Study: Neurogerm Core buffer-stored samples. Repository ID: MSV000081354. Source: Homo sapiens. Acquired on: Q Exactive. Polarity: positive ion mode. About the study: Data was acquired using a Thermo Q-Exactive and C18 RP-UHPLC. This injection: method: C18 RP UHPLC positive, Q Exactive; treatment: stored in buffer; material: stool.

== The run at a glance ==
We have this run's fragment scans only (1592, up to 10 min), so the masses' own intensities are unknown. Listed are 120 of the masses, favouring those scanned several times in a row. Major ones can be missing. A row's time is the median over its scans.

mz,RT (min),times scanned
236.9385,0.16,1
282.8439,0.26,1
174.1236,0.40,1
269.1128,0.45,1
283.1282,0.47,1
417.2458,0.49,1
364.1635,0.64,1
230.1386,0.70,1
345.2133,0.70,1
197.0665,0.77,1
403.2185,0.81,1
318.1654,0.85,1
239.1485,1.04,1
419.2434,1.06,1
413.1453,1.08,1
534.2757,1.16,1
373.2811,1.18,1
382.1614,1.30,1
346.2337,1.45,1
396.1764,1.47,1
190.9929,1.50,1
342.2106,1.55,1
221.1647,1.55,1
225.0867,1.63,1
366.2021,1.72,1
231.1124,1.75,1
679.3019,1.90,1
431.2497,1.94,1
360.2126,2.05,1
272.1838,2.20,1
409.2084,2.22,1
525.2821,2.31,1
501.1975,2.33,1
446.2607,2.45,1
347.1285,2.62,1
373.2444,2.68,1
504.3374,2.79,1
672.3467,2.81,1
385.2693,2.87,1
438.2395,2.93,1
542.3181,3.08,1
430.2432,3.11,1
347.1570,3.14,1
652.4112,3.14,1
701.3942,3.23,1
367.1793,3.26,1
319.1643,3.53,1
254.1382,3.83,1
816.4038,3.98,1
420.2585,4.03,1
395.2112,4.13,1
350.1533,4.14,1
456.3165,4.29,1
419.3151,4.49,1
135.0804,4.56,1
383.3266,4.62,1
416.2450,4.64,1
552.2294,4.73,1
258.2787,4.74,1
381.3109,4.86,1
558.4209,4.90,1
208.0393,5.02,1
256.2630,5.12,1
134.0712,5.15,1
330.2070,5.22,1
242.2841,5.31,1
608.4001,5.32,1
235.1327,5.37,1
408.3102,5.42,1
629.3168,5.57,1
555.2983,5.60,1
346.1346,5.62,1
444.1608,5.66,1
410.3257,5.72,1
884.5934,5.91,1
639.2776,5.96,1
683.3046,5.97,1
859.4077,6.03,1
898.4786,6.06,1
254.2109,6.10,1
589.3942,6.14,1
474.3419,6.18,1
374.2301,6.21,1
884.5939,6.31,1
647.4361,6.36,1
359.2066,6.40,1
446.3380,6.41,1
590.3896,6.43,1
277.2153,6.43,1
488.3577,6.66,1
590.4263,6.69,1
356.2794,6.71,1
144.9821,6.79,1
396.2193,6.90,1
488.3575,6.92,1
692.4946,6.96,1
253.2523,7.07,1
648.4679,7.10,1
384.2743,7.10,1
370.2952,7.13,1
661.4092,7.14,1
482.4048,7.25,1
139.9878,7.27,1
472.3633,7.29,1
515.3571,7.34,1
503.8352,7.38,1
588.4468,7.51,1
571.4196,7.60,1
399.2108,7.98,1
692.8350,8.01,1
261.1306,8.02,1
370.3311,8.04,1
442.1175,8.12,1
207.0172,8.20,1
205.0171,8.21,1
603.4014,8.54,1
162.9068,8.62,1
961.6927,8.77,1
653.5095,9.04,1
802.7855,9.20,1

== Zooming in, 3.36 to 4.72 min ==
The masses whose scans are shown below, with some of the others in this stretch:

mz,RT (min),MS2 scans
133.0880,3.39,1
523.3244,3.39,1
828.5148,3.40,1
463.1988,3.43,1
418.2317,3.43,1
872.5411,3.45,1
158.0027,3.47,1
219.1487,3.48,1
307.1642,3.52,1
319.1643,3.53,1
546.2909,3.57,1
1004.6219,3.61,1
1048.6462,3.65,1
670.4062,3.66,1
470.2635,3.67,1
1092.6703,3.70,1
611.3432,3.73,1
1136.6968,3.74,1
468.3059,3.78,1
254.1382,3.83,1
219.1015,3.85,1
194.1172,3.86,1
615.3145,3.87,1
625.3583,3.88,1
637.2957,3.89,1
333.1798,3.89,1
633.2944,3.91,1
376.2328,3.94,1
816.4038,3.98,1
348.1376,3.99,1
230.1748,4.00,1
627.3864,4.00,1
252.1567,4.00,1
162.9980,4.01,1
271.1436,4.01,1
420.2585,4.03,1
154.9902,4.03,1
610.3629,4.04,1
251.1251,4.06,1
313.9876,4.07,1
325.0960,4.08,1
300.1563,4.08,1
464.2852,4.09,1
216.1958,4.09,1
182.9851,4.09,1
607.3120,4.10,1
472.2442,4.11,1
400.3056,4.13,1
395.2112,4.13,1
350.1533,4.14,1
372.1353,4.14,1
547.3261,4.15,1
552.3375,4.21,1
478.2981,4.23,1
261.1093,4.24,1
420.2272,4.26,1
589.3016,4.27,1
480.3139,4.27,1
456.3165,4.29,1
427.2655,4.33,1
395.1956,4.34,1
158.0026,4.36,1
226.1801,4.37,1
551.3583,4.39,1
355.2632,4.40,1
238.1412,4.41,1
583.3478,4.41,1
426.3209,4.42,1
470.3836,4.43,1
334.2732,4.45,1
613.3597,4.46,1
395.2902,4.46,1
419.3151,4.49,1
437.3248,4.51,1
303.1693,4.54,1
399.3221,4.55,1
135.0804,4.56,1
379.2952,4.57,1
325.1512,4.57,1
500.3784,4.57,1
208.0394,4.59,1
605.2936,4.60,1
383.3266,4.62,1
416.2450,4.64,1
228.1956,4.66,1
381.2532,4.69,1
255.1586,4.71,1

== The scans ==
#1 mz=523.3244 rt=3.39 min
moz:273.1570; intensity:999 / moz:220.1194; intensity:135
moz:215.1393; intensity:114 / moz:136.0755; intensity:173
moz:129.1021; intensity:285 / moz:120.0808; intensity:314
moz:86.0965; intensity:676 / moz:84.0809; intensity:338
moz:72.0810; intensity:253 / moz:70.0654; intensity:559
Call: Small ions: 129.1021 C6H13N2O+, 120.0808 C8H10N+, 86.0965 C5H12N+, 84.0809 C5H10N+, 70.0654 C4H8N+.

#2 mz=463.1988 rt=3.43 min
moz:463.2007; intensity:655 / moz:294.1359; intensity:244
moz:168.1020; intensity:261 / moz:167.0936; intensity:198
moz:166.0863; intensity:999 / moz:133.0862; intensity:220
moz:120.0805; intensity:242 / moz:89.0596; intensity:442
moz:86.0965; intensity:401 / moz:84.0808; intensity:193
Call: Small ions: 133.0862 C6H13O3+, 120.0805 C8H10N+, 89.0596 C4H9O2+, 86.0965 C5H12N+, 84.0808 C5H10N+.

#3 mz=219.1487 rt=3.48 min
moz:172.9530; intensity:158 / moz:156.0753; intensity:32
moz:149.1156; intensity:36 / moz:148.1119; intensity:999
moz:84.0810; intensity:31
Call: Ion C13H19N2O+, likely [M+H]+ of C13H18N2O; structure open. Confidence 0.76.

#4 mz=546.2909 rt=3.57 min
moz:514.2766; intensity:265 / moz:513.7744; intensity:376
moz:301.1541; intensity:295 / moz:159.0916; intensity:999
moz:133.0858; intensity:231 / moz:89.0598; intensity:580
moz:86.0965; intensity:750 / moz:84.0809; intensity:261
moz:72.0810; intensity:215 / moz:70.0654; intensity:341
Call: Small ions: 159.0916 C10H11N2+, 89.0598 C4H9O2+, 86.0965 C5H12N+, 84.0809 C5H10N+, 70.0654 C4H8N+.

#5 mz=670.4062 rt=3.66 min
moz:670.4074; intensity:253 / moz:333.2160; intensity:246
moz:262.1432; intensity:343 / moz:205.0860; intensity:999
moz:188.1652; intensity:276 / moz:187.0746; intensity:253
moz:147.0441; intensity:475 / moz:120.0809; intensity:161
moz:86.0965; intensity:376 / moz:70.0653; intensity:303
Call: Tentative formulas, best first: C35H61NO9P+ 0.44; C37H56N3O8+ 0.10. Small ions: 120.0809 C8H10N+, 86.0965 C5H12N+, 70.0653 C4H8N+.

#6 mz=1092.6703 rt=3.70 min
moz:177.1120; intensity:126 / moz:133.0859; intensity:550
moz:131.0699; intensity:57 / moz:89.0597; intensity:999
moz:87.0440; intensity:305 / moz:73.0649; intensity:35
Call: Fragment formulas: 133.0859 C6H13O3+, 89.0597 C4H9O2+, 87.0440 C4H7O2+. [M+NH4]+ of C48H98O25, probably OCCOCCOCCOCCOCCOCCOCCOCCOCCOCCOCCOCCOCCOCCOCCOCCOCCOCCOCCOCCOCCOCCOCCOCCO. Confidence 0.71.
Possible structures for C48H98O25 [M+NH4]+ (probability):
- OCCOCCOCCOCCOCCOCCOCCOCCOCCOCCOCCOCCOCCOCCOCCOCCOCCOCCOCCOCCOCCOCCOCCOCCO (71%)
- something else (29%)

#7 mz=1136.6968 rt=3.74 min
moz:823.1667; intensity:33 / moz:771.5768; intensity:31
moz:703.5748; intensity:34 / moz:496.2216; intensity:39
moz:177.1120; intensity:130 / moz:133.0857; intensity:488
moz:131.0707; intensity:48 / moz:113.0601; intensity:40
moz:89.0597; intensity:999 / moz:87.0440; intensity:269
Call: Fragment formulas: 133.0857 C6H13O3+, 89.0597 C4H9O2+. [M+NH4]+ of C50H102O26; best candidate, uncertain: OCCOCCOCCOCCOCCOCCOCCOCCOCCOCCOCCOCCOCCOCCOCCOCCOCCOCCOCCOCCOCCOCCOCCOCCOCCO. Confidence 0.66.
Possible structures for C50H102O26 [M+NH4]+ (probability):
- OCCOCCOCCOCCOCCOCCOCCOCCOCCOCCOCCOCCOCCOCCOCCOCCOCCOCCOCCOCCOCCOCCOCCOCCOCCO (66%)
- something else (34%)

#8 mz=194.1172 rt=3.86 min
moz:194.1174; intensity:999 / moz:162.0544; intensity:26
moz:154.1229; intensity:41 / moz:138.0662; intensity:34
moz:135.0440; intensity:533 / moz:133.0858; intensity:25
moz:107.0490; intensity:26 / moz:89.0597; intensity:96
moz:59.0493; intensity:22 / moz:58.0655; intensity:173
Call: [M]+ of C11H16NO2; best candidate, uncertain: (4-carboxyphenyl)methyl-trimethylazanium, C[N+](C)(C)Cc1ccc(C(=O)O)cc1. Confidence 0.55.
Possible structures for C11H16NO2 [M]+ (probability):
- (4-carboxyphenyl)methyl-trimethylazanium, C[N+](C)(C)Cc1ccc(C(=O)O)cc1 (55%)
- (3-carboxyphenyl)methyl-trimethylazanium, C[N+](C)(C)Cc1cccc(C(=O)O)c1 (6%)
- something else (39%)

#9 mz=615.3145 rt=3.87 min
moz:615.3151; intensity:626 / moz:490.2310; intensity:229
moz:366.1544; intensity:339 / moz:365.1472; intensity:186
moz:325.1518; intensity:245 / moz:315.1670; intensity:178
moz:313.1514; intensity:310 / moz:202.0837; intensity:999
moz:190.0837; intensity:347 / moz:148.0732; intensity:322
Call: Fragment formulas: 490.2310 C26H33N3NaO5+, 365.1472 C19H22N2NaO4+, 202.0837 C10H13NNaO2+, 190.0837 C9H13NNaO2+, 148.0732 C7H11NNaO+. [M+Na]+ of C33H44N4O6; best candidate, uncertain: Urobilinogen, CCC1=C(C)C(Cc2[nH]c(Cc3[nH]c(CC4NC(=O)C(C)=C4CC)c(C)c3CCC(=O)O)c(CCC(=O)O)c2C)NC1=O. Confidence 0.64. Class: Tetrapyrroles and derivatives.
Possible structures for C33H44N4O6 [M+Na]+ (probability):
- Urobilinogen, CCC1=C(C)C(Cc2[nH]c(Cc3[nH]c(CC4NC(=O)C(C)=C4CC)c(C)c3CCC(=O)O)c(CCC(=O)O)c2C)NC1=O (64%)
- CCC1=C(C)C(Cc2[nH]c(Cc3[nH]c(CC4NC(=O)C(CC)=C4C)c(C)c3CCC(=O)O)c(CCC(=O)O)c2C)NC1=O (4%)
- something else (32%)

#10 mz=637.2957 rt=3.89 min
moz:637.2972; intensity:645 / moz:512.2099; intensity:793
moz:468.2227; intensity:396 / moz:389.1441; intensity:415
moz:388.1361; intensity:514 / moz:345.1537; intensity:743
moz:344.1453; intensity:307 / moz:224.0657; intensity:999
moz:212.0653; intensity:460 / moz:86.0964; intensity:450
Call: Comes out with scan 9, and together they fit one molecule, C33H44N4O6, as [M+Na]+ there and [M+2Na-H]+ here. Without that clue: Small ions: 86.0964 C5H12N+.

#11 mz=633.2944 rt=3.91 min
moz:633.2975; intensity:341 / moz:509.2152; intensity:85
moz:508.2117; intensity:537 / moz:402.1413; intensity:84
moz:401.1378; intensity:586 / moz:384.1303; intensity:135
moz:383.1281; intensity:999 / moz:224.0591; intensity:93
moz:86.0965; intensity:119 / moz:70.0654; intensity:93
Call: Small ions: 86.0965 C5H12N+, 70.0654 C4H8N+.

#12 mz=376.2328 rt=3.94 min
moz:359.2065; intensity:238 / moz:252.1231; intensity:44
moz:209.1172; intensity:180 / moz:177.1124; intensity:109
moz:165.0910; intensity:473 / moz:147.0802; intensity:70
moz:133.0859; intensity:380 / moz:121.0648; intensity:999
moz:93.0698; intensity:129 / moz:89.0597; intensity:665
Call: Fragments: 359.2065 C18H31O7+, 165.0910 C10H13O2+, 133.0859 C6H13O3+, 121.0648 C8H9O+, 93.0698 C7H9+, 89.0597 C4H9O2+. [M+NH4]+ of C18H30O7, probably OCCOCCOCCOCCOCCOCCOc1ccccc1. Confidence 0.78. Class: Phenol ethers.
Possible structures for C18H30O7 [M+NH4]+ (probability):
- OCCOCCOCCOCCOCCOCCOc1ccccc1 (78%)
- something else (22%)

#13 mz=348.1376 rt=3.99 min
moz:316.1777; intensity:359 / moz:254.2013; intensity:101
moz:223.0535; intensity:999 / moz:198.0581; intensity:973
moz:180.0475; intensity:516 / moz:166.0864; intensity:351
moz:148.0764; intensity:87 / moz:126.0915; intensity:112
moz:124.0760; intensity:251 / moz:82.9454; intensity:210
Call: Tentative formulas, best first: C17H22N3O3S+ 0.57. If right, neutral C17H21N3O3S, [M+H]+. Under C17H22N3O3S+: peaks explained: 223.0535 C10H11N2O2S+, 198.0581 C9H12NO2S+, 180.0475 C9H10NOS+, 166.0864 C9H12NO2+.

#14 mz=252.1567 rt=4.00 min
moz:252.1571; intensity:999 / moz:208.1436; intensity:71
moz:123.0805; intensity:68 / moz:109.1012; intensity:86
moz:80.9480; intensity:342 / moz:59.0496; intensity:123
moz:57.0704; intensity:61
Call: Ion C12H23NNaO3+, likely [M+Na]+ of C12H23NO3; structure open. Confidence 0.92. Class: Fatty Acyls. This ion alone may not settle the call.

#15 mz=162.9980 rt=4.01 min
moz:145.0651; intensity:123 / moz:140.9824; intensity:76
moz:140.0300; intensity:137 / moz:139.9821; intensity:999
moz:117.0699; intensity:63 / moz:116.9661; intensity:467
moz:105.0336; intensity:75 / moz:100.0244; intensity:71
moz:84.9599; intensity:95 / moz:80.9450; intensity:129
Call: Reads as inorganic or metal-containing ion. Confidence 0.80.

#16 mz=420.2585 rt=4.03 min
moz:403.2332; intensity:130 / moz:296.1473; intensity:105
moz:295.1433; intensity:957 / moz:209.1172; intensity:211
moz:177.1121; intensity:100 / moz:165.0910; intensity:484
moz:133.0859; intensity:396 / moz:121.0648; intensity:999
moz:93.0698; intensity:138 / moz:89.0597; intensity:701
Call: Assigned ions: 209.1172 C12H17O3+, 165.0910 C10H13O2+, 133.0859 C6H13O3+, 121.0648 C8H9O+, 93.0698 C7H9+, 89.0597 C4H9O2+. [M+NH4]+ of C20H34O8, probably OCCOCCOCCOCCOCCOCCOCCOc1ccccc1. Confidence 0.76. Class: Phenol ethers.
Possible structures for C20H34O8 [M+NH4]+ (probability):
- OCCOCCOCCOCCOCCOCCOCCOc1ccccc1 (76%)
- something else (24%)

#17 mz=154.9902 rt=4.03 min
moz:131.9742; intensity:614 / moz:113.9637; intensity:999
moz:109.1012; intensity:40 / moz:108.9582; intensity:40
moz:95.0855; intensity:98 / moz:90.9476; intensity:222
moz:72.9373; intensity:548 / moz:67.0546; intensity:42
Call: Reads as inorganic or metal-containing ion. Confidence 0.80.

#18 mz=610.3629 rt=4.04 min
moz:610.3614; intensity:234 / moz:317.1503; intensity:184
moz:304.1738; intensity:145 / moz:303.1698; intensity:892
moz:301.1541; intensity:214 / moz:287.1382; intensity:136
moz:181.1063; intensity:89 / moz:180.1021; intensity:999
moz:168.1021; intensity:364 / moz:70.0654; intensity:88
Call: Small ions: 70.0654 C4H8N+.

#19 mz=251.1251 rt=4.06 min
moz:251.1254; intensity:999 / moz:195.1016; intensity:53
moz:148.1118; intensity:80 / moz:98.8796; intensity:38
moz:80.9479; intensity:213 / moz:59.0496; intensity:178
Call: Ion formula C12H20NaO4+; adduct and structure open. This ion alone may not settle the call.

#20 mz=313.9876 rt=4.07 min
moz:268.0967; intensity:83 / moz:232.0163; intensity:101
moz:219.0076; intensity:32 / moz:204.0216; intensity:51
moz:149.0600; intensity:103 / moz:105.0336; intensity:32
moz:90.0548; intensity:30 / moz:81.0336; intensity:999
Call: Tentative formulas, best first: C12H9ClNO5S+ 0.21. Small ions: 81.0336 C5H5O+.

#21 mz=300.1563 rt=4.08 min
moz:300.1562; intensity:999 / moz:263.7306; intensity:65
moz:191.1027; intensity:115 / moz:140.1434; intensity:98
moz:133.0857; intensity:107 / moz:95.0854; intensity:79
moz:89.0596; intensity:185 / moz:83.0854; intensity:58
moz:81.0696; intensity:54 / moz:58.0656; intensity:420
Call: Tentative formulas, best first: C11H27NO6P+ 0.09. Small ions: 140.1434 C9H18N+, 133.0857 C6H13O3+, 95.0854 C7H11+, 89.0596 C4H9O2+, 58.0656 C3H8N+.

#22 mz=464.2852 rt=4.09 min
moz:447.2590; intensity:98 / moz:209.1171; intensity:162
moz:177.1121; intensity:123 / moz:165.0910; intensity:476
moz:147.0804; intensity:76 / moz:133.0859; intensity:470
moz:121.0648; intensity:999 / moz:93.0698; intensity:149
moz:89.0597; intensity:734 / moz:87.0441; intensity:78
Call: Peaks explained: 165.0910 C10H13O2+, 133.0859 C6H13O3+, 121.0648 C8H9O+, 89.0597 C4H9O2+. [M+NH4]+ of C22H38O9; best candidate, uncertain: OCCOCCOCCOCCOCCOCCOCCOCCOc1ccccc1. Confidence 0.68. Class: Phenol ethers.
Possible structures for C22H38O9 [M+NH4]+ (probability):
- OCCOCCOCCOCCOCCOCCOCCOCCOc1ccccc1 (68%)
- something else (32%)

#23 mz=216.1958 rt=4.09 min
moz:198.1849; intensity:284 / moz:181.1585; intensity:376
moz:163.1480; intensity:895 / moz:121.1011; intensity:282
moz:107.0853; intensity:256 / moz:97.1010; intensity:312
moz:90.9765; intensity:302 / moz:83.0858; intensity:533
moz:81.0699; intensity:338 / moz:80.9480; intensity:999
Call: Peaks explained: 198.1849 C12H24NO+, 181.1585 C12H21O+, 163.1480 C12H19+, 97.1010 C7H13+, 83.0858 C6H11+, 81.0699 C6H9+. Ion formula C12H26NO2+; adduct and structure open. Confidence 1.00.
Possible structures for C12H25NO2 [M+H]+ (probability):
- 12-hydroxydodecanamide, NC(=O)CCCCCCCCCCCO (15%)
- 3-hydroxydodecanamide, CCCCCCCCCC(O)CC(N)=O (7%)
- something else (78%)

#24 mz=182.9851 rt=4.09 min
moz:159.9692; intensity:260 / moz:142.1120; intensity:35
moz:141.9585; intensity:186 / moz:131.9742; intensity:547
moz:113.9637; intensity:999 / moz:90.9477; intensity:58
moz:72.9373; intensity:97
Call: Reads as inorganic or metal-containing ion. Confidence 0.80.

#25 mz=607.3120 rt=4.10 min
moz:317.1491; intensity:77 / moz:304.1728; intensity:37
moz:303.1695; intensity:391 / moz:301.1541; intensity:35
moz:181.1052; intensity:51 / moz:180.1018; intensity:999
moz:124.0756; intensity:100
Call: Tentative composition C33H43N4O7+. Confidence 0.89. Class: Tetrapyrroles and derivatives.

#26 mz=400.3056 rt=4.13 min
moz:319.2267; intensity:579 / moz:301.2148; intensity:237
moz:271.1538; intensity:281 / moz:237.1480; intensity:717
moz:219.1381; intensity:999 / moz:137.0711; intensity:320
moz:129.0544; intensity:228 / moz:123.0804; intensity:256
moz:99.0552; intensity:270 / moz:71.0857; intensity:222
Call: Peaks explained: 319.2267 C20H31O3+, 271.1538 C14H23O5+, 219.1381 C14H19O2+, 123.0804 C8H11O+. Ion C22H42NO5+, likely [M+NH4]+ of C22H38O5; structure open. Confidence 0.75.
Possible structures for C22H38O5 [M+NH4]+ (probability):
- misoprostol, CCCCC(C)(O)CC=CC1C(O)CC(=O)C1CCCCCCC(=O)OC (18%)
- 16,16-dimethyl Prostaglandin E1, CCCCC(C)(C)C(O)C=CC1C(O)CC(=O)C1CCCCCCC(=O)O (4%)
- something else (78%)

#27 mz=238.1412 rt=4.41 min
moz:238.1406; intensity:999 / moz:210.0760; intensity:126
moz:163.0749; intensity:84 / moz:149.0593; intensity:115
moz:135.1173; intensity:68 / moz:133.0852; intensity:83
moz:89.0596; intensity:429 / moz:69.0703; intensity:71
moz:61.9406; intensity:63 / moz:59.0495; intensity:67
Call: Ion C11H21NNaO3+, likely [M+Na]+ of C11H21NO3; structure open. This scan alone may not settle the call. Confidence 0.70.
Possible structures for C11H21NO3 [M+Na]+ (probability):
- Ethyl 3-(N-butylacetamido)propionate, CCCCN(CCC(=O)OCC)C(C)=O (15%)
- Hexaminolevulinate, CCCCCCOC(=O)CCC(=O)CN (3%)
- something else (82%)

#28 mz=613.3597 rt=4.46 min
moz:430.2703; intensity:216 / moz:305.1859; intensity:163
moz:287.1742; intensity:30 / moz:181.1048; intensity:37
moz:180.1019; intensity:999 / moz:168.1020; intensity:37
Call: Peaks explained: 430.2703 C24H36N3O4+, 180.1019 C10H14NO2+. Tentative composition C33H49N4O7+. Confidence 0.70.

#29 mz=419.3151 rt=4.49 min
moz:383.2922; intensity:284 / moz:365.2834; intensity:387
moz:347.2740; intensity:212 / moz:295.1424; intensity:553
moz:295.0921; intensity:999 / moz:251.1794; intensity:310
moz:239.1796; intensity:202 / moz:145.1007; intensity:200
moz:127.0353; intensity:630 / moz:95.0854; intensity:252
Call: Peaks explained: 365.2834 C26H37O+, 95.0854 C7H11+. Tentative composition C26H43O4+. Some main peaks are unassigned, so the spectrum may be mixed.

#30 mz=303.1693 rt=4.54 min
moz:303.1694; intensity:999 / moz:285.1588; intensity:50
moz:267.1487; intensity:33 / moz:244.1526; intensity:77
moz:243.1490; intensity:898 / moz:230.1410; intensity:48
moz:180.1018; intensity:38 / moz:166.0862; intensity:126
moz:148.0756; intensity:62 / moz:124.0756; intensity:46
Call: Assigned ions: 243.1490 C15H19N2O+, 166.0862 C9H12NO2+. [M+H]+ of C17H22N2O3; a weak lead is CCC1=C(C)C(=O)NC1=Cc1[nH]c(C)c(CCC(=O)O)c1C or something close to it. Confidence 0.52. Class: Tetrapyrroles and derivatives.
Possible structures for C17H22N2O3 [M+H]+ (probability):
- CCC1=C(C)C(=O)NC1=Cc1[nH]c(C)c(CCC(=O)O)c1C (29%)
- CCC1=C(CC)C(=Cc2[nH]cc(CCC(=O)O)c2C)NC1=O (5%)
- CCC1=C(C)C(=O)NC1=Cc1cc(C)c(CCCC(=O)O)[nH]1 (4%)
- something else (62%)

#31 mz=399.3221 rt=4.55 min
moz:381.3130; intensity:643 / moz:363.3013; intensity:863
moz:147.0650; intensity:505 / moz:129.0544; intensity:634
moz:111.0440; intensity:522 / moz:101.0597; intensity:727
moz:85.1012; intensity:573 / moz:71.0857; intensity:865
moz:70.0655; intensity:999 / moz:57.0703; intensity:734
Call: Fragment formulas: 363.3013 C22H39N2O2+, 71.0857 C5H11+, 70.0655 C4H8N+. Tentative composition C22H43N2O4+. Confidence 0.59.
Possible structures for C22H39NO4 [M+NH4]+ (probability):
- (2,5-dioxopyrrolidin-1-yl) octadecanoate, CCCCCCCCCCCCCCCCCC(=O)ON1C(=O)CCC1=O (14%)
- something else (86%)

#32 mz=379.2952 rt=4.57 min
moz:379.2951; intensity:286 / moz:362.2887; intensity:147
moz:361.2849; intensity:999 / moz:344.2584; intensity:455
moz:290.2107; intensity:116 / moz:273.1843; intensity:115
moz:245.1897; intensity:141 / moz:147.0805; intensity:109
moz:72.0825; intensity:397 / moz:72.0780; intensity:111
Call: Fragments: 361.2849 C22H37N2O2+, 344.2584 C22H34NO2+, 245.1897 C17H25O+. Ion C22H39N2O3+, likely [M+H]+ of C22H38N2O3; structure open. Confidence 0.86.

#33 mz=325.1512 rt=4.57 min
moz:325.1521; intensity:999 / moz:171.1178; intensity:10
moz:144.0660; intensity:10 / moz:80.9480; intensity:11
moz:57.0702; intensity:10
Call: Elutes with scan 30, and the two masses fit one molecule, C17H22N2O3, as [M+H]+ there and [M+Na]+ here. So this ion is probably C17H22N2NaO3+.

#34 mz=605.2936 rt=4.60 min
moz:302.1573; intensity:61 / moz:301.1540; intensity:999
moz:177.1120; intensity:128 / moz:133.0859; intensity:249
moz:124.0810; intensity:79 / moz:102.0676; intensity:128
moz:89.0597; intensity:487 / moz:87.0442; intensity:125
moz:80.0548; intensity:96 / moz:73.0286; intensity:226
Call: Tentative composition C33H41N4O7+. This scan alone may not settle the call. Confidence 0.73.

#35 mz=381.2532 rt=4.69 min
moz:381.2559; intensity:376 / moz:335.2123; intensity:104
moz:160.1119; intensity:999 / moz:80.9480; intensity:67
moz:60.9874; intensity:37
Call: Fragments: 335.2123 C22H27N2O+, 160.1119 C11H14N+. Ion C24H33N2O2+, likely [M+H]+ of C24H32N2O2; structure open. Confidence 0.78.
Possible structures for C24H32N2O2 [M+H]+ (probability):
- Eprazinone, CCOC(CN1CCN(CC(C)C(=O)c2ccccc2)CC1)c1ccccc1 (41%)
- something else (59%)

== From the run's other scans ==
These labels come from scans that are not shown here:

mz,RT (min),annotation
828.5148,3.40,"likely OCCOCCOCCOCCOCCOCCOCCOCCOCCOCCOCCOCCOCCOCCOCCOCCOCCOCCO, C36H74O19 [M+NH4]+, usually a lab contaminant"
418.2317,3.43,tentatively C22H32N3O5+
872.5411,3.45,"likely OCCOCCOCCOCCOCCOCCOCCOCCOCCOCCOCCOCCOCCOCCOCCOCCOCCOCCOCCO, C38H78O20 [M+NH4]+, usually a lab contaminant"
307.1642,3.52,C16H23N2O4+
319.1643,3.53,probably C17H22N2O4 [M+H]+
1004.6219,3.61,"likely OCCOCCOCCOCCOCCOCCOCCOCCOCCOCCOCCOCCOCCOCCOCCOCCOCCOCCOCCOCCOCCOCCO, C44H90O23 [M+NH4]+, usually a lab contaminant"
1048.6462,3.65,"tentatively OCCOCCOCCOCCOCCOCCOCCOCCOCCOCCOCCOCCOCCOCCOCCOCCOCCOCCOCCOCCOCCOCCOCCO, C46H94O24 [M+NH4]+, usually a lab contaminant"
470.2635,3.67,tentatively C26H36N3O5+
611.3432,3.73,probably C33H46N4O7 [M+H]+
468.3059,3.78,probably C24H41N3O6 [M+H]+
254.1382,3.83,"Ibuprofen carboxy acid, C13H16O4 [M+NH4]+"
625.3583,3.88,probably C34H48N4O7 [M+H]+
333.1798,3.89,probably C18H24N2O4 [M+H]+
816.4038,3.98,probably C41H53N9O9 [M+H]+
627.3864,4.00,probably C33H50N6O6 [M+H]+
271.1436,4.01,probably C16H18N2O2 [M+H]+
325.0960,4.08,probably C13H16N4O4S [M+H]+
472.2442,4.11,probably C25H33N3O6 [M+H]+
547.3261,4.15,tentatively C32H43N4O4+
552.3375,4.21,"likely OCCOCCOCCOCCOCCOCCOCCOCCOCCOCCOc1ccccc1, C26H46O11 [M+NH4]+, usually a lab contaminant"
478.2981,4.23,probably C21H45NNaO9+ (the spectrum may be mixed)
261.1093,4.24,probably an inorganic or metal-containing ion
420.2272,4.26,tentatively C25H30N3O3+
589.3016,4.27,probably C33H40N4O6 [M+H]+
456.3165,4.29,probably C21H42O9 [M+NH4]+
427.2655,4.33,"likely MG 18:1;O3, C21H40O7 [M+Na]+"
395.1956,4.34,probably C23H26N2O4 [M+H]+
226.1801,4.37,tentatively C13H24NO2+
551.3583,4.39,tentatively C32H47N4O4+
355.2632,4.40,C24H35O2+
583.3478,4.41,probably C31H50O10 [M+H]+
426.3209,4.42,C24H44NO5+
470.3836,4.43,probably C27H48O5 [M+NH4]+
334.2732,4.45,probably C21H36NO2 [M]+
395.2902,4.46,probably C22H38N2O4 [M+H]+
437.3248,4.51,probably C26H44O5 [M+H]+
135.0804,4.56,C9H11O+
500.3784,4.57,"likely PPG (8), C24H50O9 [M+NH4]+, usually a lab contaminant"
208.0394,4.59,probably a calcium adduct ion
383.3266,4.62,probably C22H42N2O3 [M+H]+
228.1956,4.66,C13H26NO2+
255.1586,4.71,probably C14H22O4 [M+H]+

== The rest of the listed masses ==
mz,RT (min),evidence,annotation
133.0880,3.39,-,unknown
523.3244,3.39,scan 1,unknown
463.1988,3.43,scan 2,unknown
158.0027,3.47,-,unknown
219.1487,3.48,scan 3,probably C13H18N2O [M+H]+
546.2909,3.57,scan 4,unknown
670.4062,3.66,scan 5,unknown
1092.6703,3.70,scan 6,"likely OCCOCCOCCOCCOCCOCCOCCOCCOCCOCCOCCOCCOCCOCCOCCOCCOCCOCCOCCOCCOCCOCCOCCOCCO, C48H98O25 [M+NH4]+, usually a lab contaminant"
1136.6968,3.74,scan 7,"tentatively OCCOCCOCCOCCOCCOCCOCCOCCOCCOCCOCCOCCOCCOCCOCCOCCOCCOCCOCCOCCOCCOCCOCCOCCOCCO, C50H102O26 [M+NH4]+, usually a lab contaminant"
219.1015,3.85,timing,probably [M+H-H2O]+ of the molecule that gives 254.1382 (Ibuprofen carboxy acid)
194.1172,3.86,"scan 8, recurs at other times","tentatively (4-carboxyphenyl)methyl-trimethylazanium, C11H16NO2 [M]+, usually a lab contaminant (perhaps background, or a peak's tail)"
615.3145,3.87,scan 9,"tentatively Urobilinogen, C33H44N4O6 [M+Na]+"
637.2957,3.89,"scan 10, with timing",probably [M+2Na-H]+ of the molecule that gives 615.3145 (tentatively Urobilinogen)
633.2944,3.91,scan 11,unknown
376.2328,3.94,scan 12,"likely OCCOCCOCCOCCOCCOCCOc1ccccc1, C18H30O7 [M+NH4]+, usually a lab contaminant"
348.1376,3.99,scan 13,unknown
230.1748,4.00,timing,probably [M+H]+ of the molecule that gives 252.1567 (C12H23NO3)
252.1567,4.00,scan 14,probably C12H23NO3 [M+Na]+
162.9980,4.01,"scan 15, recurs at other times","probably an inorganic or metal-containing ion (perhaps background, or a peak's tail)"
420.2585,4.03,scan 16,"likely OCCOCCOCCOCCOCCOCCOCCOc1ccccc1, C20H34O8 [M+NH4]+, usually a lab contaminant"
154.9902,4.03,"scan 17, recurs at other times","probably an inorganic or metal-containing ion (perhaps background, or a peak's tail)"
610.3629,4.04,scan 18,unknown
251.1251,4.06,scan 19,probably C12H20NaO4+
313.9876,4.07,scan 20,unknown
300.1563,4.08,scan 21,unknown
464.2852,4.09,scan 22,"tentatively OCCOCCOCCOCCOCCOCCOCCOCCOc1ccccc1, C22H38O9 [M+NH4]+, usually a lab contaminant"
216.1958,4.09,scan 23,C12H26NO2+
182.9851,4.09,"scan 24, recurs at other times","probably an inorganic or metal-containing ion (perhaps background, or a peak's tail)"
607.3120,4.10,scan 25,tentatively C33H43N4O7+
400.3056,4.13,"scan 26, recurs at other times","probably C22H38O5 [M+NH4]+ (perhaps background, or a peak's tail)"
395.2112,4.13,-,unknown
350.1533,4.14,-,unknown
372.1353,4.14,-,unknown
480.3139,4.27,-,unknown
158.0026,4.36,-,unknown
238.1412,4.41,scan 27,probably C11H21NO3 [M+Na]+
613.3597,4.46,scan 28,tentatively C33H49N4O7+
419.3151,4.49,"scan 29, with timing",probably [M+H-H2O]+ of the molecule that gives 437.3248 (C26H44O5)
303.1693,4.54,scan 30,"tentatively CCC1=C(C)C(=O)NC1=Cc1[nH]c(C)c(CCC(=O)O)c1C or an isomer, C17H22N2O3 [M+H]+"
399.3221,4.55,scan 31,tentatively C22H43N2O4+
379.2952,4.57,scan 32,probably C22H38N2O3 [M+H]+
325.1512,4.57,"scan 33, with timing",probably [M+Na]+ of the molecule that gives 303.1693 (tentatively CCC1=C(C)C(=O)NC1=Cc1[nH]c(C)c(CCC(=O)O)c1C or an isomer)
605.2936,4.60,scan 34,tentatively C33H41N4O7+
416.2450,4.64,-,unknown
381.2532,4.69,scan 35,probably C24H32N2O2 [M+H]+

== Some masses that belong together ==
- At 3.83 min, 2 masses probably come from one molecule, Ibuprofen carboxy acid (C13H16O4): 254.1382 [M+NH4]+ and 219.1015 [M+H-H2O]+.
- At 3.87 min, 2 masses probably come from one molecule, tentatively Urobilinogen (C33H44N4O6): 615.3145 [M+Na]+ and 637.2957 [M+2Na-H]+.
- At 4.00 min, 2 masses probably come from one molecule, C12H23NO3: 252.1567 [M+Na]+ and 230.1748 [M+H]+.
- At 4.51 min, 2 masses probably come from one molecule, C26H44O5: 437.3248 [M+H]+ and 419.3151 [M+H-H2O]+.
- At 4.54 min, 2 masses probably come from one molecule, tentatively CCC1=C(C)C(=O)NC1=Cc1[nH]c(C)c(CCC(=O)O)c1C or an isomer (C17H22N2O3): 303.1693 [M+H]+ and 325.1512 [M+Na]+.